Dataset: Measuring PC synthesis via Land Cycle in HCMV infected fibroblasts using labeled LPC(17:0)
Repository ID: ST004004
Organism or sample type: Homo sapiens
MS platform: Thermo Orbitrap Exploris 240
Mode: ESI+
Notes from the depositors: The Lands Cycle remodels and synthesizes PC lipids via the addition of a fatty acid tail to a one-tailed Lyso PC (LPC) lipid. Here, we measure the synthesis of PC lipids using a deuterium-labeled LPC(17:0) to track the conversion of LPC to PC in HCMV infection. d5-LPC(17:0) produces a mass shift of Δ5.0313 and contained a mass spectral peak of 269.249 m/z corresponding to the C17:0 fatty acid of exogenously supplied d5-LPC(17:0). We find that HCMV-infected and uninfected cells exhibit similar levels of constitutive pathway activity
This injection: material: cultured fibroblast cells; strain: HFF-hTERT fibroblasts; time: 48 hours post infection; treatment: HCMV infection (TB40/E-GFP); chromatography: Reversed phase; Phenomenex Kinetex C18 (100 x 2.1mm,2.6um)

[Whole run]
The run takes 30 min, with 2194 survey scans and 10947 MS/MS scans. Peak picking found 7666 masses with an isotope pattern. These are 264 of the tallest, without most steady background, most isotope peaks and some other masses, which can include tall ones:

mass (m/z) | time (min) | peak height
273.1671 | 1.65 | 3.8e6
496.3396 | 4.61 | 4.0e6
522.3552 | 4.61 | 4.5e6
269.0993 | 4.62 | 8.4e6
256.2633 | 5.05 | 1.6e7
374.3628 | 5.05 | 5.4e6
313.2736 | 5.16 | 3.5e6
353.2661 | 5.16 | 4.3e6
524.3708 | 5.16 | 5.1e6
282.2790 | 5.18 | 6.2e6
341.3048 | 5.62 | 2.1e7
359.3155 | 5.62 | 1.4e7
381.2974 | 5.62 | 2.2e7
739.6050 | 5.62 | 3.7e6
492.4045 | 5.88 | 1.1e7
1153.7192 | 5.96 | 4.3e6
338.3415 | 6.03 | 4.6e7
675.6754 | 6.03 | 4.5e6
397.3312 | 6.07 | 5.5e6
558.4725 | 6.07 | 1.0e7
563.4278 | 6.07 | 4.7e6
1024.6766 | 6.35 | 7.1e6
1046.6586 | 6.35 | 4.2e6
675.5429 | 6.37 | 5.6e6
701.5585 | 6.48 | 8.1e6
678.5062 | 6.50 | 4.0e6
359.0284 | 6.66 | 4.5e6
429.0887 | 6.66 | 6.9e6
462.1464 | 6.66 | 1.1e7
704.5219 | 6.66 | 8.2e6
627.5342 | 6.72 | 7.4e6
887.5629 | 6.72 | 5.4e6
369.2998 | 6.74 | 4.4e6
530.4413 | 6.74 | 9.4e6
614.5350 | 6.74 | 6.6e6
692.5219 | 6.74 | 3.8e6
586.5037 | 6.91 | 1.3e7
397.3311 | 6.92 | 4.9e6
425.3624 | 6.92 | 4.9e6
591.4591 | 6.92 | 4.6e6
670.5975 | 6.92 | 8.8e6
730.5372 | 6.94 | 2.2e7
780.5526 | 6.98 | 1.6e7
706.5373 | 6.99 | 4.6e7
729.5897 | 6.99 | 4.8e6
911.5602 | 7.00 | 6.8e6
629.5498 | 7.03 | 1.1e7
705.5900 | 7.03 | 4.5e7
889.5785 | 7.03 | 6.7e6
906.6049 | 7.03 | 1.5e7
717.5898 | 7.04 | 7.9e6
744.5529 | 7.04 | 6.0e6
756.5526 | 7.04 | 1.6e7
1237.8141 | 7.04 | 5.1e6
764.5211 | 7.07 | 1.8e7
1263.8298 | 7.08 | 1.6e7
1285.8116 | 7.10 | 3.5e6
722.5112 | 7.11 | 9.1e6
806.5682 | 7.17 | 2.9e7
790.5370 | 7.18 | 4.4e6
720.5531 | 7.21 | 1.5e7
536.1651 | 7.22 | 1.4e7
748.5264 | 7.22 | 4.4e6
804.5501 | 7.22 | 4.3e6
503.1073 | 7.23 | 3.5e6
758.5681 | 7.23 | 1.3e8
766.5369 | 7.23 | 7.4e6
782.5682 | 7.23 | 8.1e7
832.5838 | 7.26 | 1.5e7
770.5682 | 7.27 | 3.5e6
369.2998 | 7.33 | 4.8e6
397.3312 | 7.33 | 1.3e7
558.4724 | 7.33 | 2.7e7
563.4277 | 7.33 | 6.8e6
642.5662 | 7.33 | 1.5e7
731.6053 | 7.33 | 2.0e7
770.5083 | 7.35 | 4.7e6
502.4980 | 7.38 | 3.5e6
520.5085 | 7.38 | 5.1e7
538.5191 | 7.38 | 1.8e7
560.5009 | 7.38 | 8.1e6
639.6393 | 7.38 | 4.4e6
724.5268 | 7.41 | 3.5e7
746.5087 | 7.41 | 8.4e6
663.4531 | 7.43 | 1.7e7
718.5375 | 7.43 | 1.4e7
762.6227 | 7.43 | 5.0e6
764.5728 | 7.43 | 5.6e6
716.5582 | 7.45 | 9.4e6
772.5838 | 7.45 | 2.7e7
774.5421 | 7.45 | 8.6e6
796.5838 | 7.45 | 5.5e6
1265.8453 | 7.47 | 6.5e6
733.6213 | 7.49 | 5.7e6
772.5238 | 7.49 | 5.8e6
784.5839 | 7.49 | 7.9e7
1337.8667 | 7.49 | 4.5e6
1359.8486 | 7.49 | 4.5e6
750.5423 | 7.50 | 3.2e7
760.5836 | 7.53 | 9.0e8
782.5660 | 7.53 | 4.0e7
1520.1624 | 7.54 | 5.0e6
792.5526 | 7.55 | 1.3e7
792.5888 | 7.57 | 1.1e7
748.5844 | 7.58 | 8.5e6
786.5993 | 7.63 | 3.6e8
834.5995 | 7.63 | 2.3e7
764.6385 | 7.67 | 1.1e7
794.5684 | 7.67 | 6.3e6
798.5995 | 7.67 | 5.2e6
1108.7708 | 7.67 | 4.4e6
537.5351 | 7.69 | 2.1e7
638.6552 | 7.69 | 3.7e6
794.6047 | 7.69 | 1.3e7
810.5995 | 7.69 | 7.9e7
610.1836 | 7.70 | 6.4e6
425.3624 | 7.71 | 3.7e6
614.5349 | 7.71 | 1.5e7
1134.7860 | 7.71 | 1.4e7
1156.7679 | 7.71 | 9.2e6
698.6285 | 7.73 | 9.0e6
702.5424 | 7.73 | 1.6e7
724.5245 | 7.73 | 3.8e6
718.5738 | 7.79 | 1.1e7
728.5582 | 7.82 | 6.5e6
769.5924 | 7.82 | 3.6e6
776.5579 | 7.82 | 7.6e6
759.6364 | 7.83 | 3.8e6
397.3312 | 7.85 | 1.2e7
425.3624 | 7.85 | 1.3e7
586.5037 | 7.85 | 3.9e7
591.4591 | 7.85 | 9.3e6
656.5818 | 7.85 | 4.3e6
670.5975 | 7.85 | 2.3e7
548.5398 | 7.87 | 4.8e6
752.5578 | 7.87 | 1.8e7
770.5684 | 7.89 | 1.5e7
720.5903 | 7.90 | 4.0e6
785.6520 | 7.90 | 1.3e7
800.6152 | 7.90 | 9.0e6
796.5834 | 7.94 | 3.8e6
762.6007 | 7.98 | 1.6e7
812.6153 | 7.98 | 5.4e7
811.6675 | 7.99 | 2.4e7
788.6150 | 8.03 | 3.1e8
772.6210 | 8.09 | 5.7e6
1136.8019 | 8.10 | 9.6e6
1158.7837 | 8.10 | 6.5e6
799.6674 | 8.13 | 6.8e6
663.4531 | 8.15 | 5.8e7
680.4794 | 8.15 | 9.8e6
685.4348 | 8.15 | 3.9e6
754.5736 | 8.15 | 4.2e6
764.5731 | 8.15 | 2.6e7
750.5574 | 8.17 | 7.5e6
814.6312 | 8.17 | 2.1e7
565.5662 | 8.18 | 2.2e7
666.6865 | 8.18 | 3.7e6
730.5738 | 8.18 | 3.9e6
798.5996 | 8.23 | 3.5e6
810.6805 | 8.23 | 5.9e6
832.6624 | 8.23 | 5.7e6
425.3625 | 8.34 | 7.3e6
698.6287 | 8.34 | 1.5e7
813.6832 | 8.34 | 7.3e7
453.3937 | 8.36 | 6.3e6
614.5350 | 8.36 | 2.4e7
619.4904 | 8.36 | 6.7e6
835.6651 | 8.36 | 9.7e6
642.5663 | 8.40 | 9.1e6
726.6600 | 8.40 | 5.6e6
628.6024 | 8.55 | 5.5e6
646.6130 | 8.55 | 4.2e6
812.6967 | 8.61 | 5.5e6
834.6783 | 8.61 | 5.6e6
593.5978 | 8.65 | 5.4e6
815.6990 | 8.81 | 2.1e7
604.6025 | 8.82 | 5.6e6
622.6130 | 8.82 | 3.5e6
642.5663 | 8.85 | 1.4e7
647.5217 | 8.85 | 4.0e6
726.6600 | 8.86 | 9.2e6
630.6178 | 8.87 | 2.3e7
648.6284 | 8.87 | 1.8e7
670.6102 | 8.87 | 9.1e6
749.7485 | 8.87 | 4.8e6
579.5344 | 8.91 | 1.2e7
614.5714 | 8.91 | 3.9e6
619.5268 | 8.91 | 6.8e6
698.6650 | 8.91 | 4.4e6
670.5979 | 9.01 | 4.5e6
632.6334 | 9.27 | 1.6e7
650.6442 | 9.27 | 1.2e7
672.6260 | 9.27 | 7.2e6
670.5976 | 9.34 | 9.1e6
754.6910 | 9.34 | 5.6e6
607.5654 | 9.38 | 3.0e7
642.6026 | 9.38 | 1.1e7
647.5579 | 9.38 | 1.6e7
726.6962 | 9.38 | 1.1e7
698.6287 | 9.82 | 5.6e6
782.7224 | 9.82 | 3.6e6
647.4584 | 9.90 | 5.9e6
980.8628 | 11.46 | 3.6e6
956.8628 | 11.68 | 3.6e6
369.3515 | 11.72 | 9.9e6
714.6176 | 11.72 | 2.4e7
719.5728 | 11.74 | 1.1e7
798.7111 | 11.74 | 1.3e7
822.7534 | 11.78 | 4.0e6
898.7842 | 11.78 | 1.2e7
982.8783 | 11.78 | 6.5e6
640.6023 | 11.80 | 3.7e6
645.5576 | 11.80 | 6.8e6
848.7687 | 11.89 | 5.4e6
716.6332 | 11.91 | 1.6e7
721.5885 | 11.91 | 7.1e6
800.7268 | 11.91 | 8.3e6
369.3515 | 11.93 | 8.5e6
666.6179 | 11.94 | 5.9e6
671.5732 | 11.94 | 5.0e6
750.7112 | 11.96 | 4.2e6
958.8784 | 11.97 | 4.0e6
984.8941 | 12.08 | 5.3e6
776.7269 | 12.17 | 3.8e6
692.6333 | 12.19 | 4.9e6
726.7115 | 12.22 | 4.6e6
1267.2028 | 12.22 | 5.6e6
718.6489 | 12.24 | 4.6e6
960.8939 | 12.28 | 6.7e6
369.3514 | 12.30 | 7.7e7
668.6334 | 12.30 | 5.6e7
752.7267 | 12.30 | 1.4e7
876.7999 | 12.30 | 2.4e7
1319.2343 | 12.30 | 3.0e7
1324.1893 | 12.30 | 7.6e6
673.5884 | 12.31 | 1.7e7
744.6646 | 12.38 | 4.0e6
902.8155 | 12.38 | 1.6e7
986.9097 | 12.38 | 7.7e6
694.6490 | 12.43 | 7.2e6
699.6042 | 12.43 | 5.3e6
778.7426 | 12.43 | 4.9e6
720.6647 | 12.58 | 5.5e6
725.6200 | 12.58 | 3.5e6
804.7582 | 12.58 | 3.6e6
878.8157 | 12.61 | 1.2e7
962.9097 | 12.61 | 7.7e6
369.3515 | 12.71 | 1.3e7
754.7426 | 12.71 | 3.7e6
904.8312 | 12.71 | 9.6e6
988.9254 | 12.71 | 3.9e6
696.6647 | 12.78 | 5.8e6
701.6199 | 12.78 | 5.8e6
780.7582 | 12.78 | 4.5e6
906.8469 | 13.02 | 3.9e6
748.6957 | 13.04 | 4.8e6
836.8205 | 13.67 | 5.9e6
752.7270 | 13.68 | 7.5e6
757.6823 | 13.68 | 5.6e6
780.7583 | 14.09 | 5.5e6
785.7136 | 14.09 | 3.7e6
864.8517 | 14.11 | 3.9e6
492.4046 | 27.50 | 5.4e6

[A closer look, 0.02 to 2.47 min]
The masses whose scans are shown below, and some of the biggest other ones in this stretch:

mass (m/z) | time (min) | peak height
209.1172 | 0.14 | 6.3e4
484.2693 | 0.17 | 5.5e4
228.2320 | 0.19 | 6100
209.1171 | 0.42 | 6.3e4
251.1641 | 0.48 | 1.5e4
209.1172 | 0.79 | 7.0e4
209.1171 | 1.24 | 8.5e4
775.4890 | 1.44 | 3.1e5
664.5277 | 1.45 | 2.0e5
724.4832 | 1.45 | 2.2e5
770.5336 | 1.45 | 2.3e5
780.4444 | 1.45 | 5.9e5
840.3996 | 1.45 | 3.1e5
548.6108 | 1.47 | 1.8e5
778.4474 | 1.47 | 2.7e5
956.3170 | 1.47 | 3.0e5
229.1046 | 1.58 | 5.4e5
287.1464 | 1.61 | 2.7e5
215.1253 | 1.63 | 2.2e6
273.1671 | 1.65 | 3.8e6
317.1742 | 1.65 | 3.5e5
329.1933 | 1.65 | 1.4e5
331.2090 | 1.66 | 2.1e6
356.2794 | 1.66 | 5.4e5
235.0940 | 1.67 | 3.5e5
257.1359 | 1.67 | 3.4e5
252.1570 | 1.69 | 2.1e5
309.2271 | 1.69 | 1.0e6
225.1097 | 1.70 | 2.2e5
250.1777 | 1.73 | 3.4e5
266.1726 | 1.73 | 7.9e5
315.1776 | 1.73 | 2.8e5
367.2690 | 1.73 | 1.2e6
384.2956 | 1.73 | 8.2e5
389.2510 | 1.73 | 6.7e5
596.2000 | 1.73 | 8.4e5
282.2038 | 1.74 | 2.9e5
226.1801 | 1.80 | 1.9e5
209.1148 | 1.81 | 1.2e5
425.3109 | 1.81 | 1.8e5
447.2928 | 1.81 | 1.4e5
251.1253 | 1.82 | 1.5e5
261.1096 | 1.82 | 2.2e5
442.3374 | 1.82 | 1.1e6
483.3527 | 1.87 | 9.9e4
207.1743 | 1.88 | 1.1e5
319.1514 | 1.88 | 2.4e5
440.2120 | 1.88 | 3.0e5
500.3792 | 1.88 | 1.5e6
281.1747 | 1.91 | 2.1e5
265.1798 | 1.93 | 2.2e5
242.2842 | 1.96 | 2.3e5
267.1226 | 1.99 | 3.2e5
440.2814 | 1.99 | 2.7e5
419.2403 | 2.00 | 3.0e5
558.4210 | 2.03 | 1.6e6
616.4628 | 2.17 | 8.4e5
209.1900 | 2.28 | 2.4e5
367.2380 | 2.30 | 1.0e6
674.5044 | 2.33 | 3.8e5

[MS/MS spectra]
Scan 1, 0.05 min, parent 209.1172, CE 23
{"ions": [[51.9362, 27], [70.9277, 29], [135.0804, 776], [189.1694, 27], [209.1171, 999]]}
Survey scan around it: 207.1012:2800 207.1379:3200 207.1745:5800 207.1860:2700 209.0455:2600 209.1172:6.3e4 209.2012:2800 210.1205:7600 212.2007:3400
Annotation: Ion formula C12H17O3+; adduct and structure open. Confidence 0.98.

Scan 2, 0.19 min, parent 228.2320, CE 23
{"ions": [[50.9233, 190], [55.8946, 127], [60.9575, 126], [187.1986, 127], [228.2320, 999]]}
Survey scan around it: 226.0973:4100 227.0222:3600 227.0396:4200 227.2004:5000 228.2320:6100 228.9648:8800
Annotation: Best ion formula, uncertain: C14H30NO+.

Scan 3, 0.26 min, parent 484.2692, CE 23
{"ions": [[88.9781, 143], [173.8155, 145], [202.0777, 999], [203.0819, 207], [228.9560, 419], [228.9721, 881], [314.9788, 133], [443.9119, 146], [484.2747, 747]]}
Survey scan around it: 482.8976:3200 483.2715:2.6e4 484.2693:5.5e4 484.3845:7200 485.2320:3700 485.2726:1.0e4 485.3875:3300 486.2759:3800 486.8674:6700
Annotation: Formula candidates: C20H44N3O6P2+ 0.58. If right, neutral C20H43N3O6P2, [M+H]+.

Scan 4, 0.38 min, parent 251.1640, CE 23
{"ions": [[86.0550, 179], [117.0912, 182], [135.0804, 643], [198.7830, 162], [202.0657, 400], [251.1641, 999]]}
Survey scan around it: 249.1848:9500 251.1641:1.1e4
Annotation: Ion formula C15H23O3+; adduct and structure open. Confidence 0.98.

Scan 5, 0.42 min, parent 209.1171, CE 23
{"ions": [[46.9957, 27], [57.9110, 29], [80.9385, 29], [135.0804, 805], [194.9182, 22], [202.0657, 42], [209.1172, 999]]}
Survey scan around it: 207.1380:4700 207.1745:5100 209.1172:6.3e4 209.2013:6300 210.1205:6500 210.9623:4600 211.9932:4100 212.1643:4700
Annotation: Ion formula C12H17O3+; adduct and structure open. Confidence 0.95.

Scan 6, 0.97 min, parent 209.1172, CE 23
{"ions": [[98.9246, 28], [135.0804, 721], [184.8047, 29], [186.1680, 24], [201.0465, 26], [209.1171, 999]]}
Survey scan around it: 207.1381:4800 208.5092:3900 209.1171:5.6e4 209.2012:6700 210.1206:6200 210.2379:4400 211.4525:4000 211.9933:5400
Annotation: Ion formula C12H17O3+; adduct and structure open. Confidence 0.98.

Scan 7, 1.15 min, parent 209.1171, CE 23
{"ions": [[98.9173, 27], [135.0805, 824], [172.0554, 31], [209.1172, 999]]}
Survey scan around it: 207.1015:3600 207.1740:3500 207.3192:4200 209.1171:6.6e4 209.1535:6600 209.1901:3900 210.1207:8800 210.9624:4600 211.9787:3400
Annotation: Ion formula C12H17O3+; adduct and structure open. Confidence 0.98.
Chance of each structure for C12H16O3 [M+H]+: 10% ethyl 2-(4-methoxyphenyl)propanoate, CCOC(=O)C(C)c1ccc(OC)cc1; 90% none of these

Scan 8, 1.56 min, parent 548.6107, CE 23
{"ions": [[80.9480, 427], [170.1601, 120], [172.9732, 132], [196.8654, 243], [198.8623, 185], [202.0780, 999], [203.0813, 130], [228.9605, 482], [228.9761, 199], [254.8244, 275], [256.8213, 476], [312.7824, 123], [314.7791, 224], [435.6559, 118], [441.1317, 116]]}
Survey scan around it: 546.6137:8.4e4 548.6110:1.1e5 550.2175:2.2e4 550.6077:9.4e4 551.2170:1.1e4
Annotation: Reads as inorganic or metal-containing ion. Confidence 0.65.

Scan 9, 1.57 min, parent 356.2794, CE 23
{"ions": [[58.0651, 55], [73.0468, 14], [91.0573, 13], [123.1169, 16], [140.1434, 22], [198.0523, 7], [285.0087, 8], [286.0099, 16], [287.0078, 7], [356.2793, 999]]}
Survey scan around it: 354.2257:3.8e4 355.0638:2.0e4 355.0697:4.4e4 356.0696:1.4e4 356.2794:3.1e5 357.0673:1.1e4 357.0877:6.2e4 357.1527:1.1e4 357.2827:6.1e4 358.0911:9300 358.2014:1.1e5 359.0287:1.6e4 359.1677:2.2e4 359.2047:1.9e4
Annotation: Fragment formulas: 140.1434 C9H18N+, 123.1169 C9H15+, 58.0651 C3H8N+. Ion C20H38NO4+, likely [M+H]+ of C20H37NO4; structure open. Confidence 0.91. Likely class: Fatty Acyls.

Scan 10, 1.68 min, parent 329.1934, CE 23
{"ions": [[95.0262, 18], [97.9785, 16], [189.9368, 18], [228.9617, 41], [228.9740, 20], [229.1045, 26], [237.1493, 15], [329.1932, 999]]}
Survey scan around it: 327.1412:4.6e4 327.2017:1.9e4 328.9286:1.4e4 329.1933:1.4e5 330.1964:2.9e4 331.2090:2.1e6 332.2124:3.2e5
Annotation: Best ion formula, uncertain: C15H30NaO6+. A better scan would help confirm this.

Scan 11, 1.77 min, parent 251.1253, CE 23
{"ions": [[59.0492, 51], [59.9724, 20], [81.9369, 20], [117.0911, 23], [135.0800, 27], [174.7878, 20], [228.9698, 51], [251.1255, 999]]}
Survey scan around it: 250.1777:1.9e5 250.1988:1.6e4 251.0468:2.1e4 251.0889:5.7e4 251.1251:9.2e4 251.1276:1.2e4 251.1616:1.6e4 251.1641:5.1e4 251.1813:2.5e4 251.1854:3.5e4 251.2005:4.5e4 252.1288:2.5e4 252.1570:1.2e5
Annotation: Best ion formula, uncertain: C12H20NaO4+. The call may need more than this one scan. The spectrum may be mixed.

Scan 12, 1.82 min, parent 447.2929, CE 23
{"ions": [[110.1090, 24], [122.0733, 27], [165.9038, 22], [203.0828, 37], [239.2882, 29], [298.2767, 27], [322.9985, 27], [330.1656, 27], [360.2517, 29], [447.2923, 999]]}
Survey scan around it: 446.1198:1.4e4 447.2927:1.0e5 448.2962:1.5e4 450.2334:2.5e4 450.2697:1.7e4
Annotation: Likely PPG (7), CC(O)COC(C)COC(C)COC(C)COC(C)COC(C)COC(C)CO (C21H44O8, [M+Na]+). This ion alone may not settle the call. Confidence 0.77.

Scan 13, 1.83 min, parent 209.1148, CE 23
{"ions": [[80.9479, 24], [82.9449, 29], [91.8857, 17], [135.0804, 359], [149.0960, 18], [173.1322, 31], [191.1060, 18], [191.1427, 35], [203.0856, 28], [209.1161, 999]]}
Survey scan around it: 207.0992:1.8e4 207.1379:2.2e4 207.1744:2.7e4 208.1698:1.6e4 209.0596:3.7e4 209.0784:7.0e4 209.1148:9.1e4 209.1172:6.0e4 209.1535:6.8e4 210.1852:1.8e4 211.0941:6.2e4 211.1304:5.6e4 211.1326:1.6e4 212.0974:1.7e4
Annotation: Best ion formula, uncertain: C10H18NaO3+. The call may need more than this one scan. Confidence 0.72. The spectrum may be mixed.

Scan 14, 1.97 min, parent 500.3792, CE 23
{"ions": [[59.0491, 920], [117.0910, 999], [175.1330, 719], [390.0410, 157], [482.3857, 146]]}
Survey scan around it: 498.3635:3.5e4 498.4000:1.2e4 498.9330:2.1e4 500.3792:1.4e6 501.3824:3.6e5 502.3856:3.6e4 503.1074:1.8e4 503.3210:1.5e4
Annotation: Assigned ions: 117.0910 C6H13O2+, 59.0491 C3H7O+. C24H50O9, seen as [M+NH4]+; assigned to PPG (8), CC(O)COC(C)COC(C)COC(C)COC(C)COC(C)COC(C)COC(C)CO. Confidence 0.94. Likely class: Organooxygen compounds.
Chance of each structure for C24H50O9 [M+NH4]+: 94% PPG (8), CC(O)COC(C)COC(C)COC(C)COC(C)COC(C)COC(C)COC(C)CO; 6% none of these

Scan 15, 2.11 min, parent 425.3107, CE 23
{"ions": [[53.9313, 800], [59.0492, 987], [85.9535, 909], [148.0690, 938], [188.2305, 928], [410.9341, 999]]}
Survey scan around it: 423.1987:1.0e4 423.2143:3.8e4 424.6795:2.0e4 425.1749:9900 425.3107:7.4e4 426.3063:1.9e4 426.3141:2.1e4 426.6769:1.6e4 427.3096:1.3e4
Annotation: This mass peaks at the same time as that of scan 12, and together they fit one molecule, C21H44O8, as [M+Na]+ there and [M+H]+ here. So this ion is probably C21H45O8+.

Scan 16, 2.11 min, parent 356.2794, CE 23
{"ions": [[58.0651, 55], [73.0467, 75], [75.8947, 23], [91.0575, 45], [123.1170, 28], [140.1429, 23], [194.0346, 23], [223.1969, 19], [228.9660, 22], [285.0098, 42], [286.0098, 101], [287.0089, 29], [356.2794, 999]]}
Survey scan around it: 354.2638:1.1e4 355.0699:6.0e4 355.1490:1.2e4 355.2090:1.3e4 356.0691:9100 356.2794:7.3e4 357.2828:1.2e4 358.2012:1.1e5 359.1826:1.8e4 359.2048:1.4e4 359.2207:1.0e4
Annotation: Ion formula C20H38NO4+; adduct and structure open. A better scan would help confirm this.

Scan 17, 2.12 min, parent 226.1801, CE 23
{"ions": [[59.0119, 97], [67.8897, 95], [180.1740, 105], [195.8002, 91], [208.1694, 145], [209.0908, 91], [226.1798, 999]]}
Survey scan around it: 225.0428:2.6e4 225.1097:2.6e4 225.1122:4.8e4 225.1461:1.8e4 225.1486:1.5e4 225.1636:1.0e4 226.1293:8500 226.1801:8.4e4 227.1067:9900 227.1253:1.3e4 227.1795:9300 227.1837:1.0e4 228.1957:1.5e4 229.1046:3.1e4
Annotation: Assigned product ions: 208.1694 C13H22NO+, 180.1740 C12H22N+, 59.0119 C2H3O2+. Ion formula C13H24NO2+; adduct and structure open. Confidence 0.91.

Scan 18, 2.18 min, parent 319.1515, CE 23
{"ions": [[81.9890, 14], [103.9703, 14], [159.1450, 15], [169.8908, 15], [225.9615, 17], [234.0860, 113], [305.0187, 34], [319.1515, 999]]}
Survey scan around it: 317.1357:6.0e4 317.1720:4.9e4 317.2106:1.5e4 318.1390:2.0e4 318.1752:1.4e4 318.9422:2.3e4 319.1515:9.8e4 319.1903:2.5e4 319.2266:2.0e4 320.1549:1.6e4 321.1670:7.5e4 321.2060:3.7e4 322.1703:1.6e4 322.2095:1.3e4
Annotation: Best ion formula, uncertain: C16H24NaO5+. This ion alone may not settle the call. Confidence 0.81.

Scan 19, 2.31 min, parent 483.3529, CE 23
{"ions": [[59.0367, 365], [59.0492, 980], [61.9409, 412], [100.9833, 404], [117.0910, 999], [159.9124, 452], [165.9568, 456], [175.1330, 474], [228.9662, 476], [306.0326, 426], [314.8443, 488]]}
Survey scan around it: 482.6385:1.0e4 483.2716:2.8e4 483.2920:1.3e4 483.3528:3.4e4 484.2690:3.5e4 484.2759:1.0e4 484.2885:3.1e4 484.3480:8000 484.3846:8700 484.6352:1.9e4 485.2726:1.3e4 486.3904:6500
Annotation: Assigned product ions: 175.1330 C9H19O3+, 117.0910 C6H13O2+, 59.0492 C3H7O+. Likely PPG (8), CC(O)COC(C)COC(C)COC(C)COC(C)COC(C)COC(C)COC(C)CO (C24H50O9, [M+H]+). The spectrum may be mixed.

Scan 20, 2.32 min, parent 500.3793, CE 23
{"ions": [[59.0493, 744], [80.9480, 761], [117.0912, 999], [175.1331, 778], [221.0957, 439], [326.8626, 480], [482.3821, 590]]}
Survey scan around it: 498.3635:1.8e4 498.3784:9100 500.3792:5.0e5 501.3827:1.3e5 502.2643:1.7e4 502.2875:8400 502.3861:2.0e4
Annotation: Fragments: 175.1331 C9H19O3+, 117.0912 C6H13O2+. Likely PPG (8), CC(O)COC(C)COC(C)COC(C)COC(C)COC(C)COC(C)COC(C)CO (C24H50O9, [M+NH4]+). Confidence 0.88. Likely class: Organooxygen compounds.
Chance of each structure for C24H50O9 [M+NH4]+: 88% PPG (8), CC(O)COC(C)COC(C)COC(C)COC(C)COC(C)COC(C)COC(C)CO; 12% none of these

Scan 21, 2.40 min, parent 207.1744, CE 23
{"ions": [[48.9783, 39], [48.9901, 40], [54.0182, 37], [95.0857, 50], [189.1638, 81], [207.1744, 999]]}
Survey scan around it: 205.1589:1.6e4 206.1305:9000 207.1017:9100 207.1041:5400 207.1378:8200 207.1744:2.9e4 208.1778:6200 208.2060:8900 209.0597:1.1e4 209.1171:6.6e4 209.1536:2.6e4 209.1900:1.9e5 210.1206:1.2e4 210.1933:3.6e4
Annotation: Peaks explained: 189.1638 C14H21+, 95.0857 C7H11+. Ion formula C14H23O+; adduct and structure open. Confidence 0.98.
Chance of each structure for C14H22O [M+H]+: 15% 5-methylspiro[oxolane-2,8'-tricyclo[5.2.1.02,6]decane], CC1CCC2(CC3CC2C2CCCC32)O1; 7% 3,10,10-trimethyl-11-oxatricyclo[7.2.1.01,6]dodec-2-ene, CC1=CC23CC(CCC2CC1)C(C)(C)O3; 78% none of these

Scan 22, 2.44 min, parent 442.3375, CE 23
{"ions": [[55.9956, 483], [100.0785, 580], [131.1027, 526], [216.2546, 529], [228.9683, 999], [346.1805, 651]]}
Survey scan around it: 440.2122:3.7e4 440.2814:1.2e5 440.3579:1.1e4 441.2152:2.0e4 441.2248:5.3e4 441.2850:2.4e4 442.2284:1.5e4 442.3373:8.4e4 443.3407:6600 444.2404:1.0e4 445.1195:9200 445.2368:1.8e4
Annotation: This mass peaks at the same time as that of scan 12, and together they fit one molecule, C21H44O8, as [M+Na]+ there and [M+NH4]+ here. That would make the ion C21H48NO8+.

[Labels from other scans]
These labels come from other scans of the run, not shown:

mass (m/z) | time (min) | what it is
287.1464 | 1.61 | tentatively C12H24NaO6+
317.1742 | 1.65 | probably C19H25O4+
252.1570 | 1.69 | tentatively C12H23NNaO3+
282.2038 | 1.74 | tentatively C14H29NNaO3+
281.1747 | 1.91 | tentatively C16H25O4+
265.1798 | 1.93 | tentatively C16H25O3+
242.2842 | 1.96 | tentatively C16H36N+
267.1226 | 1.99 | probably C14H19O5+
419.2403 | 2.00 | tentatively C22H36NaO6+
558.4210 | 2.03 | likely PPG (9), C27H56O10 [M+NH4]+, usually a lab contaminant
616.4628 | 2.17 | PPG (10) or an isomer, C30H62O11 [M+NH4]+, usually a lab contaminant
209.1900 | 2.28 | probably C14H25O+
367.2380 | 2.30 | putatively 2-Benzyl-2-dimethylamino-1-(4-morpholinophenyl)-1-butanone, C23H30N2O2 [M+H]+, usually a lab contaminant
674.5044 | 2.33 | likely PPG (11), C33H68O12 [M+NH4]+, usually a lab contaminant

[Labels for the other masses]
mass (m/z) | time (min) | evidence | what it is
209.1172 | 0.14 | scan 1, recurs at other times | C12H17O3+ (perhaps background, or a peak's tail)
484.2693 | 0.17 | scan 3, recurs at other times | not assigned (perhaps background, or a peak's tail)
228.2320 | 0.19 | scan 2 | tentatively C14H30NO+
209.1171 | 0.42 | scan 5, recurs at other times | C12H17O3+ (perhaps background, or a peak's tail)
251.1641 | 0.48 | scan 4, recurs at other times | C15H23O3+ (perhaps background, or a peak's tail)
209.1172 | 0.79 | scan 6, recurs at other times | C12H17O3+ (perhaps background, or a peak's tail)
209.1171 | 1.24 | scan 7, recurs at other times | C12H17O3+ (perhaps background, or a peak's tail)
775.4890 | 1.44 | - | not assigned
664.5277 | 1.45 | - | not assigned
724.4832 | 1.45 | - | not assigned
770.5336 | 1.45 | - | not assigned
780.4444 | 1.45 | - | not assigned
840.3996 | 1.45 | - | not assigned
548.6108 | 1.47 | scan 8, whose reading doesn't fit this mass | not assigned
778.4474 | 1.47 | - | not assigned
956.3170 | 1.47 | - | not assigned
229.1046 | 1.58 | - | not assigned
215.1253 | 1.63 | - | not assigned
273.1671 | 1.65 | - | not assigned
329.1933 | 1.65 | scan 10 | tentatively C15H30NaO6+
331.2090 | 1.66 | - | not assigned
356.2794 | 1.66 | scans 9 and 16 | probably C20H37NO4 [M+H]+
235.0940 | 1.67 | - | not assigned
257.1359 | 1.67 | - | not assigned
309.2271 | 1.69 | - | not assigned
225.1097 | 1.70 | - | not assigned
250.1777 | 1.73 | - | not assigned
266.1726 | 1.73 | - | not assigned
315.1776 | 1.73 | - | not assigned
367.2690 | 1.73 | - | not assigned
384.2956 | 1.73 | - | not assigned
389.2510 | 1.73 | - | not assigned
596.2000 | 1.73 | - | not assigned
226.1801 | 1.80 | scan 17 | C13H24NO2+
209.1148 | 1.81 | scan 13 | tentatively C10H18NaO3+ (the spectrum may be mixed)
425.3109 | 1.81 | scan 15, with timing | probably [M+H]+ of the molecule that gives 447.2928 (likely PPG (7)), usually a lab contaminant
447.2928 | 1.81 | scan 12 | likely PPG (7), C21H44O8 [M+Na]+, usually a lab contaminant
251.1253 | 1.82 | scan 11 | tentatively C12H20NaO4+ (the spectrum may be mixed)
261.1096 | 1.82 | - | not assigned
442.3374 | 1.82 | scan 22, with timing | probably [M+NH4]+ of the molecule that gives 447.2928 (likely PPG (7)), usually a lab contaminant
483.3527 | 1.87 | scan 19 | likely PPG (8), C24H50O9 [M+H]+ (the spectrum may be mixed), usually a lab contaminant
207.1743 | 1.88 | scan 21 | C14H23O+
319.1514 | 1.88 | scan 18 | tentatively C16H24NaO5+
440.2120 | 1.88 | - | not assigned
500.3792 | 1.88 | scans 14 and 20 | PPG (8), C24H50O9 [M+NH4]+, usually a lab contaminant
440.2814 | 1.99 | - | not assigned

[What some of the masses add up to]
- At 1.81 min, 3 masses probably come from one molecule, likely PPG (7) (C21H44O8), usually a lab contaminant: 447.2928 [M+Na]+, 425.3109 [M+H]+ and 442.3374 [M+NH4]+.